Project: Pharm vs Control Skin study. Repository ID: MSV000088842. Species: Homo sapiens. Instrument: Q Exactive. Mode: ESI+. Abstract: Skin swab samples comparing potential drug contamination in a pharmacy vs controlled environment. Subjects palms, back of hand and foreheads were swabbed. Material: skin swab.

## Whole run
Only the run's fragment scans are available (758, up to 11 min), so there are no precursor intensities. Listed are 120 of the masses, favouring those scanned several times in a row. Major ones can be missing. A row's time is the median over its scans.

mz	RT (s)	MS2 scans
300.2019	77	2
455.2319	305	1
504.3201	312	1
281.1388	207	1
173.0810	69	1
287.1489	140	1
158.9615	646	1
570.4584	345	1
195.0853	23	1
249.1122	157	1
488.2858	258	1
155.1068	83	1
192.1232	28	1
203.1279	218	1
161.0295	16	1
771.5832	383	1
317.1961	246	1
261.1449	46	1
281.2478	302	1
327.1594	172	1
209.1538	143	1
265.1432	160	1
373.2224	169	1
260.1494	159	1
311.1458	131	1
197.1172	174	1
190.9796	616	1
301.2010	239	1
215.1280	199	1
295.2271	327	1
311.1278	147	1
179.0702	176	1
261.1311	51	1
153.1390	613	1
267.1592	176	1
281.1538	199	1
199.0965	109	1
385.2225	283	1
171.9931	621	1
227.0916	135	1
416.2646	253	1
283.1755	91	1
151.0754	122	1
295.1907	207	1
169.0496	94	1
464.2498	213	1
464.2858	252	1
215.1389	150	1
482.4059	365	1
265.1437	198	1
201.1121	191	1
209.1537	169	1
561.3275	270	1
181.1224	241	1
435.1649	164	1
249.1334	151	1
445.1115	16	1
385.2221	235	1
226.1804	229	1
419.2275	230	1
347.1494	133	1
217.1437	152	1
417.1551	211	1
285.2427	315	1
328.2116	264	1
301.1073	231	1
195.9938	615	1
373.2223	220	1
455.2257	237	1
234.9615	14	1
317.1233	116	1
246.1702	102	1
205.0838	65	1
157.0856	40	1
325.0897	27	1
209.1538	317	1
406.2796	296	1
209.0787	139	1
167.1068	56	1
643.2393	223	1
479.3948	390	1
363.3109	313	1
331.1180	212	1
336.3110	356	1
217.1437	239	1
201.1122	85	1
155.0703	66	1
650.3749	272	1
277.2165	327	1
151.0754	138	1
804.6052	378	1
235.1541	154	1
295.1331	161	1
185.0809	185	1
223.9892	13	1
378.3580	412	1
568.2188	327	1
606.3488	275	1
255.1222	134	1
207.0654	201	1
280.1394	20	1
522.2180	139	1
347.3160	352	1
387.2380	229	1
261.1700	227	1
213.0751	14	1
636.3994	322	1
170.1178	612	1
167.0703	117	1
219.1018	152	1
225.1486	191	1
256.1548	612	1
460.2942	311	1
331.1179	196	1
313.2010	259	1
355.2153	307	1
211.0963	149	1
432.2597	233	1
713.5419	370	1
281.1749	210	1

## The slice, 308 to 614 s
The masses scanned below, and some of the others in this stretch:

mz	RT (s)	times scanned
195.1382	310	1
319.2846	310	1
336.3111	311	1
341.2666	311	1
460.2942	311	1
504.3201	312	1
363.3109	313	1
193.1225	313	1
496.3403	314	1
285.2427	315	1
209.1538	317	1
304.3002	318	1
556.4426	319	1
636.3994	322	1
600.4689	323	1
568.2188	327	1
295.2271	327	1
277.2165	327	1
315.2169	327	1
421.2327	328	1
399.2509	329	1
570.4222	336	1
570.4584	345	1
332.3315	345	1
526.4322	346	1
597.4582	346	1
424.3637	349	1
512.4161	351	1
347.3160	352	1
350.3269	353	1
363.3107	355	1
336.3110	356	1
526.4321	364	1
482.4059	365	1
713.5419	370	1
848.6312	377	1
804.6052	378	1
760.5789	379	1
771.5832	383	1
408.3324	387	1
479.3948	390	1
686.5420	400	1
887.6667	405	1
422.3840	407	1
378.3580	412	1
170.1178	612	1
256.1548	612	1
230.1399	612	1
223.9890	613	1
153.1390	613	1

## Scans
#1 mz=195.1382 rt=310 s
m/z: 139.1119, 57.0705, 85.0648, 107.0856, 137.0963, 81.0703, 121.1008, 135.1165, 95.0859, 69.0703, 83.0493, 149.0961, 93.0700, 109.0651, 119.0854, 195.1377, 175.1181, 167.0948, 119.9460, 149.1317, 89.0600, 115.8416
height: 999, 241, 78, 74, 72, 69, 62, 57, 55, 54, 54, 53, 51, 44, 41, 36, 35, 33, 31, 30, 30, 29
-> The ion is C12H19O2+.
Peak assignments:
  m/z 195.1377 C12H19O2+ precursor
  m/z 149.0961 C10H13O+ (loss of C2H6O)
  m/z 139.1119 C9H15O+ (loss of C3H4O)
  m/z 137.0963 C9H13O+ (loss of C3H6O)
  m/z 135.1165 C10H15+ (loss of C2H4O2)
  m/z 121.1008 C9H13+ (loss of C3H6O2)
  m/z 119.0854 C9H11+ (loss of C3H8O2)
  m/z 109.0651 C7H9O+ (loss of C5H10O)
  m/z 107.0856 C8H11+ (loss of C4H8O2)
  m/z 95.0859 C7H11+ (loss of C5H8O2)
  m/z 93.0700 C7H9+ (loss of C5H10O2)
  m/z 85.0648 C5H9O+ (loss of C7H10O)
  m/z 83.0493 C5H7O+ (loss of C7H12O)
  m/z 81.0703 C6H9+ (loss of C6H10O2)
  m/z 69.0703 C5H9+ (loss of C7H10O2)
  m/z 57.0705 C4H9+ (loss of C8H10O2)

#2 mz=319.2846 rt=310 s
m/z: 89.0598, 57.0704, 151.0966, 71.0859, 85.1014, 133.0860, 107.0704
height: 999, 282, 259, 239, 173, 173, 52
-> C18H38O4, seen as [M+H]+. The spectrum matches Triethylene Glycol Monododecyl Ether, CCCCCCCCCCCCOCCOCCOCCO (MSI level 2). Branching and double-bond position are not determined by this spectrum.
Peak assignments:
  m/z 151.0966 C6H15O4+ (loss of C12H24)
  m/z 107.0704 C4H11O3+
  m/z 85.1014 C6H13+
  m/z 71.0859 C5H11+
  m/z 57.0704 C4H9+

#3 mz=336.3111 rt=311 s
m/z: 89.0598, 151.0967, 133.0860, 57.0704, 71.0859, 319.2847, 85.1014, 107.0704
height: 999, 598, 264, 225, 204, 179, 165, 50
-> Elutes with scan 2, and the two masses fit one molecule, C18H38O4, as [M+H]+ there and [M+NH4]+ here. Triethylene Glycol Monododecyl Ether, CCCCCCCCCCCCOCCOCCOCCO or a close isomer (C18H38O4, [M+NH4]+). Class: Organooxygen compounds.
Possible structures for C18H38O4 [M+NH4]+ (probability):
  Triethylene Glycol Monododecyl Ether, CCCCCCCCCCCCOCCOCCOCCO: 0.36
  2-[2-[2-(10-methylundecoxy)ethoxy]ethoxy]ethanol, CC(C)CCCCCCCCCOCCOCCOCCO: 0.06
  2-[2-[2-(3-methylundecoxy)ethoxy]ethoxy]ethanol, CCCCCCCCC(C)CCOCCOCCOCCO: 0.05
  2-[2-[2-(9-methylundecoxy)ethoxy]ethoxy]ethanol, CCC(C)CCCCCCCCOCCOCCOCCO: 0.04
  2-[2-[2-(5-methylundecoxy)ethoxy]ethoxy]ethanol, CCCCCCC(C)CCCCOCCOCCOCCO: 0.03
  none of these: 0.46
Peak assignments:
  m/z 319.2847 C18H39O4+ (loss of NH3)
  m/z 151.0967 C6H15O4+ (loss of C12H27N)
  m/z 107.0704 C4H11O3+
  m/z 85.1014 C6H13+
  m/z 71.0859 C5H11+
  m/z 57.0704 C4H9+

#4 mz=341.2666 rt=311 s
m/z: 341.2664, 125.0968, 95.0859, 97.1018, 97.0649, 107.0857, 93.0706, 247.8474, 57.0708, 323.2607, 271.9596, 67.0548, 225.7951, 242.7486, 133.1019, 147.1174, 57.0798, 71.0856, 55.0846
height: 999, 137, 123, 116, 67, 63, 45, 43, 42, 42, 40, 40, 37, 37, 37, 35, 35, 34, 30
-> Comes out with scan 2, and together they fit one molecule, C18H38O4, as [M+H]+ there and [M+Na]+ here. Likely Triethylene Glycol Monododecyl Ether, CCCCCCCCCCCCOCCOCCOCCO or a close isomer (C18H38O4, [M+Na]+). Class: Organooxygen compounds. This ion alone may not settle the call.
Peak assignments:
  m/z 341.2664 C18H38NaO4+ precursor
  m/z 147.1174 C11H15+
  m/z 133.1019 C10H13+
  m/z 125.0968 C8H13O+
  m/z 107.0857 C8H11+
  m/z 97.1018 C7H13+
  m/z 97.0649 C6H9O+
  m/z 95.0859 C7H11+
  m/z 93.0706 C7H9+
  m/z 71.0856 C5H11+
  m/z 67.0548 C5H7+
  m/z 57.0708 C4H9+

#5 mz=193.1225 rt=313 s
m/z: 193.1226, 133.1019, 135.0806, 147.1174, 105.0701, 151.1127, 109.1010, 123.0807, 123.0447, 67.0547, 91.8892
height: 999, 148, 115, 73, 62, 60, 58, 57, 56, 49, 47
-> The ion is C12H17O2+.
Possible structures (probability):
  5,5-dimethyl-3-[(E)-3-oxobut-1-enyl]cyclohex-2-en-1-one, CC(=O)C=CC1=CC(=O)CC(C)(C)C1 as [M+H]+: 0.21
  Jasmonic acid, CCC=CCC1C(=O)CCC1CC(=O)O as [M+H-H2O]+: 0.06
  4,4-dimethyl-3-[(E)-3-oxobut-1-enyl]cyclohex-2-en-1-one, CC(=O)C=CC1=CC(=O)CCC1(C)C as [M+H]+: 0.03
  3,5-dimethyl-4-[(E)-3-oxobut-1-enyl]cyclohex-2-en-1-one, CC(=O)C=CC1C(C)=CC(=O)CC1C as [M+H]+: 0.03
  none of these: 0.67
Peak assignments:
  m/z 193.1226 C12H17O2+ precursor
  m/z 151.1127 C10H15O+ (loss of C2H2O)
  m/z 147.1174 C11H15+ (loss of CH2O2)
  m/z 135.0806 C9H11O+ (loss of C3H6O)
  m/z 133.1019 C10H13+ (loss of C2H4O2)
  m/z 123.0807 C8H11O+ (loss of C4H6O)
  m/z 123.0447 C7H7O2+ (loss of C5H10)
  m/z 109.1010 C8H13+ (loss of C4H4O2)
  m/z 105.0701 C8H9+ (loss of C4H8O2)
  m/z 67.0547 C5H7+ (loss of C7H10O2)

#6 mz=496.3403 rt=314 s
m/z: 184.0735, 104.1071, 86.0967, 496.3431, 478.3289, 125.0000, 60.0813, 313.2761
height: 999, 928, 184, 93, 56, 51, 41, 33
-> LPC 16:0, C24H50NO7P, [M+H]+; lysophosphatidylcholine by its class-specific fragments. The spectrum gives chain length, not branching or attachment site.
Peak assignments:
  m/z 496.3431 C24H51NO7P+ precursor
  m/z 478.3289 C24H49NO6P+ (loss of H2O)
  m/z 184.0735 C5H15NO4P+
  m/z 125.0000 C2H6O4P+
  m/z 104.1071 C5H14NO+
  m/z 86.0967 C5H12N+
  m/z 60.0813 C3H10N+

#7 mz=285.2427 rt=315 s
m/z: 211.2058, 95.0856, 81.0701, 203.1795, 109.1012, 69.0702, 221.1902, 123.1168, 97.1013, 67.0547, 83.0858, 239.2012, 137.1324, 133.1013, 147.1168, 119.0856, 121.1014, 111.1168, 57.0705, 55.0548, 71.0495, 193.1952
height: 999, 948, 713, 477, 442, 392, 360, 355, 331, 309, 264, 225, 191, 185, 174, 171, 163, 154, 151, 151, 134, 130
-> Ion C17H33O3+, likely [M+H]+ of C17H32O3; structure open.
Peak assignments:
  m/z 239.2012 C15H27O2+ (loss of C2H6O)
  m/z 221.1902 C15H25O+
  m/z 211.2058 C14H27O+ (loss of C3H6O2)
  m/z 203.1795 C15H23+
  m/z 193.1952 C14H25+ (loss of C3H8O3)
  m/z 147.1168 C11H15+
  m/z 137.1324 C10H17+ (loss of C7H16O3)
  m/z 133.1013 C10H13+
  m/z 123.1168 C9H15+ (loss of C8H18O3)
  m/z 121.1014 C9H13+
  m/z 119.0856 C9H11+
  m/z 111.1168 C8H15+ (loss of C9H18O3)
  m/z 109.1012 C8H13+ (loss of C9H20O3)
  m/z 97.1013 C7H13+ (loss of C10H20O3)
  m/z 95.0856 C7H11+ (loss of C10H22O3)
  m/z 83.0858 C6H11+
  m/z 81.0701 C6H9+
  m/z 71.0495 C4H7O+
  m/z 69.0702 C5H9+
  m/z 67.0547 C5H7+
  m/z 57.0705 C4H9+
  m/z 55.0548 C4H7+

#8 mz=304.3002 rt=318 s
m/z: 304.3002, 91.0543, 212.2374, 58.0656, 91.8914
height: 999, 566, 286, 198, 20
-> The ion is C21H38N+. Class: Benzene and substituted derivatives.
Peak assignments:
  m/z 304.3002 C21H38N+ precursor
  m/z 212.2374 C14H30N+ (loss of C7H8)
  m/z 91.0543 C7H7+
  m/z 58.0656 C3H8N+

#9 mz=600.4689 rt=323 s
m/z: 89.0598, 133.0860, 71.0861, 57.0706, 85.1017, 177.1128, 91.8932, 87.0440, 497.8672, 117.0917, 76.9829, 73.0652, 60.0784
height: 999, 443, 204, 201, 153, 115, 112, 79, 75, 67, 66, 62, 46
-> Level 2: Polidocanol | C30H62O10 | [M+NH4]+ | CCCCCCCCCCCCOCCOCCOCCOCCOCCOCCOCCOCCOCCO Chain isomers are possible. Class: Organic oxygen compounds > Organooxygen compounds.
Peak assignments:
  m/z 177.1128 C8H17O4+
  m/z 133.0860 C6H13O3+
  m/z 117.0917 C6H13O2+
  m/z 89.0598 C4H9O2+
  m/z 85.1017 C6H13+
  m/z 73.0652 C4H9O+
  m/z 71.0861 C5H11+
  m/z 57.0706 C4H9+

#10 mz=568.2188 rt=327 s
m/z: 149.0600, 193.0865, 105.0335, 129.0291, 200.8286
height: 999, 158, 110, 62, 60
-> Ion C30H34NO10+, likely [M+NH4]+ of C30H30O10; structure open.
Possible structures for C30H30O10 [M+NH4]+ (probability):
  O=C(OCCOCCOC(=O)c1ccccc1C(=O)OCCOCCOC(=O)c1ccccc1)c1ccccc1 (in silico): 0.19
  none of these: 0.81
Peak assignments:
  m/z 193.0865 C11H13O3+
  m/z 149.0600 C9H9O2+
  m/z 105.0335 C7H5O+

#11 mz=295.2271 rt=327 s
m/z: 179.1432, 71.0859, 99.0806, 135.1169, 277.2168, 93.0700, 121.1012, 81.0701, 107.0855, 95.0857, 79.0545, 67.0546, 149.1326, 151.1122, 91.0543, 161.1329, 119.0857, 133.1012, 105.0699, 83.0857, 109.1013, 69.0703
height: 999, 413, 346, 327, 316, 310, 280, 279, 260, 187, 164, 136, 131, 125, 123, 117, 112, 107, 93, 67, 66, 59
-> FA 18:3;O, C18H30O3, [M+H]+ (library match). Class: fatty acid.
Peak assignments:
  m/z 277.2168 C18H29O2+ (loss of H2O)
  m/z 179.1432 C12H19O+ (loss of C6H12O2)
  m/z 161.1329 C12H17+ (loss of C6H14O3)
  m/z 151.1122 C10H15O+ (loss of C8H16O2)
  m/z 149.1326 C11H17+ (loss of C7H14O3)
  m/z 135.1169 C10H15+ (loss of C8H16O3)
  m/z 133.1012 C10H13+ (loss of C8H18O3)
  m/z 121.1012 C9H13+ (loss of C9H18O3)
  m/z 119.0857 C9H11+ (loss of C9H20O3)
  m/z 109.1013 C8H13+ (loss of C10H18O3)
  m/z 107.0855 C8H11+ (loss of C10H20O3)
  m/z 105.0699 C8H9+ (loss of C10H22O3)
  m/z 99.0806 C6H11O+ (loss of C12H20O2)
  m/z 95.0857 C7H11+
  m/z 93.0700 C7H9+
  m/z 91.0543 C7H7+
  m/z 83.0857 C6H11+
  m/z 81.0701 C6H9+
  m/z 79.0545 C6H7+
  m/z 71.0859 C5H11+
  m/z 69.0703 C5H9+
  m/z 67.0546 C5H7+

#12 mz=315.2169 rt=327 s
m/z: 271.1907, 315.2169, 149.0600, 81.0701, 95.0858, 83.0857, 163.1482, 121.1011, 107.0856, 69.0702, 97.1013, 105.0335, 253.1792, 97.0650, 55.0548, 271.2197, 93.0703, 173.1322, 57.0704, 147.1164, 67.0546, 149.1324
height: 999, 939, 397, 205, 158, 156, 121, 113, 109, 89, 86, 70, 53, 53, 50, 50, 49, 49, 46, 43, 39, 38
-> The ion is C17H31O5+.
Possible structures for C17H32O6 [M+H-H2O]+ (probability):
  O=C(O)CCCCCCCCCCCC(=O)OCCOCCO (in silico): 0.09
  bis(2-hydroxyethyl) tridecanedioate, O=C(CCCCCCCCCCCC(=O)OCCO)OCCO: 0.05
  none of these: 0.86
Peak assignments:
  m/z 315.2169 C17H31O5+ precursor
  m/z 271.1907 C15H27O4+ (loss of C2H4O)
  m/z 253.1792 C15H25O3+ (loss of C2H6O2)
  m/z 173.1322 C13H17+
  m/z 163.1482 C12H19+ (loss of C5H12O5)
  m/z 149.0600 C9H9O2+
  m/z 147.1164 C11H15+
  m/z 121.1011 C9H13+ (loss of C8H18O5)
  m/z 107.0856 C8H11+
  m/z 105.0335 C7H5O+
  m/z 97.1013 C7H13+
  m/z 97.0650 C6H9O+
  m/z 95.0858 C7H11+
  m/z 93.0703 C7H9+
  m/z 83.0857 C6H11+
  m/z 81.0701 C6H9+
  m/z 69.0702 C5H9+
  m/z 57.0704 C4H9+
  m/z 55.0548 C4H7+

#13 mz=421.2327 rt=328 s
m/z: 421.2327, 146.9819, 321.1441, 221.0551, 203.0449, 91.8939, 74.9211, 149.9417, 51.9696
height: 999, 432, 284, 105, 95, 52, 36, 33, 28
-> Ion C18H39NaO7P+, likely [M+Na]+ of C18H39O7P; structure open. Class: Organic phosphoric acids and derivatives.
Possible structures for C18H39O7P [M+Na]+ (probability):
  Tri(butoxyethyl)phosphate, CCCCOCCOP(=O)(OCCOCCCC)OCCOCCCC: 0.17
  none of these: 0.83
Peak assignments:
  m/z 421.2327 C18H39NaO7P+ precursor
  m/z 321.1441 C12H27NaO6P+ (loss of C6H12O)
  m/z 221.0551 C6H15NaO5P+
  m/z 203.0449 C6H13NaO4P+
  m/z 146.9819 C2H5NaO4P+

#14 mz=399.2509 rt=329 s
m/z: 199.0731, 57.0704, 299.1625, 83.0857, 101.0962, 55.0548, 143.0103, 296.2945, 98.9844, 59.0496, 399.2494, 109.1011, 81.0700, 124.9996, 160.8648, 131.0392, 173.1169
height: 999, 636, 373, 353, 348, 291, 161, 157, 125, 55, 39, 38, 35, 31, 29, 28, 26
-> Comes out with scan 13, and together they fit one molecule, C18H39O7P, as [M+Na]+ there and [M+H]+ here. C18H39O7P, seen as [M+H]+; assigned to Tri(butoxyethyl)phosphate, CCCCOCCOP(=O)(OCCOCCCC)OCCOCCCC. Class: Organic phosphoric acids and derivatives.
Possible structures for C18H39O7P [M+H]+ (probability):
  Tri(butoxyethyl)phosphate, CCCCOCCOP(=O)(OCCOCCCC)OCCOCCCC: 0.97
  none of these: 0.03
Peak assignments:
  m/z 399.2494 C18H40O7P+ precursor
  m/z 299.1625 C12H28O6P+ (loss of C6H12O)
  m/z 199.0731 C6H16O5P+
  m/z 143.0103 C2H8O5P+
  m/z 101.0962 C6H13O+
  m/z 98.9844 H4O4P+
  m/z 83.0857 C6H11+
  m/z 59.0496 C3H7O+
  m/z 57.0704 C4H9+
  m/z 55.0548 C4H7+

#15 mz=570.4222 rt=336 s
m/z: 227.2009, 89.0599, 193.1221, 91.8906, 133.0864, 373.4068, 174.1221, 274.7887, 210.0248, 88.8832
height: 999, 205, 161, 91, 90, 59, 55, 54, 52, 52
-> Likely CCCCCCCCCCCC(=O)OCCOCCOCCOCCOCCOCCOCCOCCO or a close isomer (C28H56O10, [M+NH4]+). Class: Fatty Acyls.
Peak assignments:
  m/z 227.2009 C14H27O2+
  m/z 210.0248 C5H8NO8+
  m/z 193.1221 C12H17O2+
  m/z 133.0864 C6H13O3+
  m/z 89.0599 C4H9O2+

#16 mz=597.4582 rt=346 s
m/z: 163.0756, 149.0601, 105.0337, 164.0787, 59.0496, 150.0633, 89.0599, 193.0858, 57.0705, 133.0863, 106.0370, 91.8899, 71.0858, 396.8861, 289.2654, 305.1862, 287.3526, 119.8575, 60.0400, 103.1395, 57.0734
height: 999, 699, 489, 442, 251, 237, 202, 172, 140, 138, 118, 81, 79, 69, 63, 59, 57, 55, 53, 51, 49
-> Ion C31H65O10+, likely [M+H]+ of C31H64O10; structure open. Class: Organooxygen compounds. This scan alone may not settle the call.
Possible structures for C31H64O10 [M+H]+ (probability):
  CCCCCCCCCCCCCOCCOCCOCCOCCOCCOCCOCCOCCOCCO: 0.16
  CCCCCCCCCCCOCC(C)OCC(C)OCCOCCOCCOCCOCCOCCOCCO: 0.04
  CCCCCCCCCCOCC(C)OCC(C)OCC(C)OCCOCCOCCOCCOCCOCCO: 0.03
  none of these: 0.77
Peak assignments:
  m/z 193.0858 C11H13O3+
  m/z 163.0756 C10H11O2+
  m/z 149.0601 C9H9O2+
  m/z 133.0863 C6H13O3+
  m/z 105.0337 C7H5O+
  m/z 89.0599 C4H9O2+
  m/z 71.0858 C5H11+
  m/z 59.0496 C3H7O+
  m/z 57.0705 C4H9+

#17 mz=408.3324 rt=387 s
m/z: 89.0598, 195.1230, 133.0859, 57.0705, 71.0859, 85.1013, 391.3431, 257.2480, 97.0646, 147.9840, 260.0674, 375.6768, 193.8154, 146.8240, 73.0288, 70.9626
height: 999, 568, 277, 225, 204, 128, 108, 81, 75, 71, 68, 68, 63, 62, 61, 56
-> [M+NH4]+ of C21H42O6; a weak lead is 2-[2-[2-(2-dodecoxyethoxy)ethoxy]ethoxy]ethyl formate, CCCCCCCCCCCCOCCOCCOCCOCCOC=O or something close to it. Class: Carboxylic acids and derivatives.
Peak assignments:
  m/z 257.2480 C16H33O2+ (loss of C5H13NO4)
  m/z 195.1230 C8H19O5+
  m/z 97.0646 C6H9O+
  m/z 85.1013 C6H13+
  m/z 73.0288 C3H5O2+
  m/z 71.0859 C5H11+
  m/z 57.0705 C4H9+

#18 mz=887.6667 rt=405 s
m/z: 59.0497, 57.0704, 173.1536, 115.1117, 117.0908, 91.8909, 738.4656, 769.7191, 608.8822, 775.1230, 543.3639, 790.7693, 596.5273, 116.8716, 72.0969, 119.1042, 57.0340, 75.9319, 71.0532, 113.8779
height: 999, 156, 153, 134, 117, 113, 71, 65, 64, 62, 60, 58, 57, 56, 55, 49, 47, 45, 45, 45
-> By mass alone: 173.1536 C10H21O2+, 117.0908 C6H13O2+, 115.1117 C7H15O+, 59.0497 C3H7O+, 57.0704 C4H9+. No confident formula. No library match.

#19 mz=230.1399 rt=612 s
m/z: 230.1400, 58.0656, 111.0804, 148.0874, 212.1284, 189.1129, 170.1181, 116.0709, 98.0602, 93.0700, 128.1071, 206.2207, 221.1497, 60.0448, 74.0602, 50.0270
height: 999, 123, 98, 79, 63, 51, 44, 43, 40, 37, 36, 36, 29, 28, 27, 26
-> Best ion formula, uncertain: C12H16N5+. This ion alone may not settle the call.

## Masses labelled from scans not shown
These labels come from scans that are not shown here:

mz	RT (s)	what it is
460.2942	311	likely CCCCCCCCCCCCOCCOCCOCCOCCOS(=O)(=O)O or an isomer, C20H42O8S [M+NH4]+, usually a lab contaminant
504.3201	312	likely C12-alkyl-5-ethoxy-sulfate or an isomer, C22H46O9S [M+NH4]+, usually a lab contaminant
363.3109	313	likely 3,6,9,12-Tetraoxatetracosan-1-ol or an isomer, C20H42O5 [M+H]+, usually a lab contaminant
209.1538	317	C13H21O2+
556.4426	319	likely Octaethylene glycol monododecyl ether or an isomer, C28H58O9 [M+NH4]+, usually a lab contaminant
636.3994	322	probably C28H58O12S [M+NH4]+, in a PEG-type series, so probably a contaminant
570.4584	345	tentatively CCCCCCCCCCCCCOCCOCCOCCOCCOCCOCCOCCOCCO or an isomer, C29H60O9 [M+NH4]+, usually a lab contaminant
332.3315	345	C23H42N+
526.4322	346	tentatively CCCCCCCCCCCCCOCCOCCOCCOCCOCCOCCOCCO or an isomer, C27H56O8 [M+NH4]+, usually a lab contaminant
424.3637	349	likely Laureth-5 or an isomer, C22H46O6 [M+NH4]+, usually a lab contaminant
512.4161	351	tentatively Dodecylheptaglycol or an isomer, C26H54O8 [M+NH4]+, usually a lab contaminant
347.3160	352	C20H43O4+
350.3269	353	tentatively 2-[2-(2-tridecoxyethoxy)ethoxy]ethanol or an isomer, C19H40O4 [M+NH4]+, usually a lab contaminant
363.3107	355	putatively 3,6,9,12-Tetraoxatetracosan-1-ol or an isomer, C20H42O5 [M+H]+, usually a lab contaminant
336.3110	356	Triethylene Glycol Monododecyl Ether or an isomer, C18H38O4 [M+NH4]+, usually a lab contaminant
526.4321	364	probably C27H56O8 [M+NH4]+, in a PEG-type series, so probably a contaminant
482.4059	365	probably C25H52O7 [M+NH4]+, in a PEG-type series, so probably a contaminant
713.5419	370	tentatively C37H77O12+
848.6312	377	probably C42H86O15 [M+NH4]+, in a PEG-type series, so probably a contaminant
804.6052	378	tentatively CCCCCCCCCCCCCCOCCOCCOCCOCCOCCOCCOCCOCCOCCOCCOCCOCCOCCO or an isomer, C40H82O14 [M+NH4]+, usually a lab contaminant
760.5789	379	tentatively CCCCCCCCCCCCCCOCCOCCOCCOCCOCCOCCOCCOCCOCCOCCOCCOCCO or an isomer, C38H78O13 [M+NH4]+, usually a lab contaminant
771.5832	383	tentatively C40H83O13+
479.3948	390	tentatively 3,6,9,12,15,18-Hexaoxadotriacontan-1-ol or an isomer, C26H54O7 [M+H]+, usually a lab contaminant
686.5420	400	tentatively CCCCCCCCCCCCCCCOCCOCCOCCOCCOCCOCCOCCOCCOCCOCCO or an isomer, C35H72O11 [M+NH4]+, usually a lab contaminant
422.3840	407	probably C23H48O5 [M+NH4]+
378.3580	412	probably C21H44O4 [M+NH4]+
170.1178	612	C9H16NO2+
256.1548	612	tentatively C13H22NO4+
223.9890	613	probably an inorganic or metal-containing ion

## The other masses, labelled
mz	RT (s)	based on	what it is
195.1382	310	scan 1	C12H19O2+
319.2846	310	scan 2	putatively Triethylene Glycol Monododecyl Ether or an isomer, C18H38O4 [M+H]+, usually a lab contaminant
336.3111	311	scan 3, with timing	probably [M+NH4]+ of the molecule that gives 319.2846 (putatively Triethylene Glycol Monododecyl Ether or an isomer), usually a lab contaminant
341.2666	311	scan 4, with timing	probably [M+Na]+ of the molecule that gives 319.2846 (putatively Triethylene Glycol Monododecyl Ether or an isomer), usually a lab contaminant
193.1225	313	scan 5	C12H17O2+
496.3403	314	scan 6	LPC 16:0, C24H50NO7P [M+H]+
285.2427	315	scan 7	probably C17H32O3 [M+H]+
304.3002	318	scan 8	C21H38N+
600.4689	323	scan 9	putatively Polidocanol or an isomer, C30H62O10 [M+NH4]+, usually a lab contaminant
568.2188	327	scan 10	probably C30H30O10 [M+NH4]+
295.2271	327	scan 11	putatively FA 18:3;O, C18H30O3 [M+H]+
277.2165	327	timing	probably [M+H-H2O]+ of the molecule that gives 295.2271 (putatively FA 18:3;O)
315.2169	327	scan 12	C17H31O5+
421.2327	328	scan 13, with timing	probably [M+Na]+ of the molecule that gives 399.2509 (Tri(butoxyethyl)phosphate), usually a lab contaminant
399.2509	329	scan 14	Tri(butoxyethyl)phosphate, C18H39O7P [M+H]+, usually a lab contaminant
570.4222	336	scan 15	likely CCCCCCCCCCCC(=O)OCCOCCOCCOCCOCCOCCOCCOCCO or an isomer, C28H56O10 [M+NH4]+, usually a lab contaminant
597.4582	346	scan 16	probably C31H64O10 [M+H]+
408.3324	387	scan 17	tentatively 2-[2-[2-(2-dodecoxyethoxy)ethoxy]ethoxy]ethyl formate or an isomer, C21H42O6 [M+NH4]+, usually a lab contaminant
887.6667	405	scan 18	unlabelled
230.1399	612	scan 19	tentatively C12H16N5+
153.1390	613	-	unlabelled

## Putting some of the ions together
- At 310 s, 3 masses probably come from one molecule, putatively Triethylene Glycol Monododecyl Ether or an isomer (C18H38O4), usually a lab contaminant: 319.2846 [M+H]+, 341.2666 [M+Na]+ and 336.3111 [M+NH4]+.
- At 327 s, 2 masses probably come from one molecule, putatively FA 18:3;O (C18H30O3): 295.2271 [M+H]+ and 277.2165 [M+H-H2O]+.
- At 329 s, 2 masses probably come from one molecule, Tri(butoxyethyl)phosphate (C18H39O7P), usually a lab contaminant: 399.2509 [M+H]+ and 421.2327 [M+Na]+.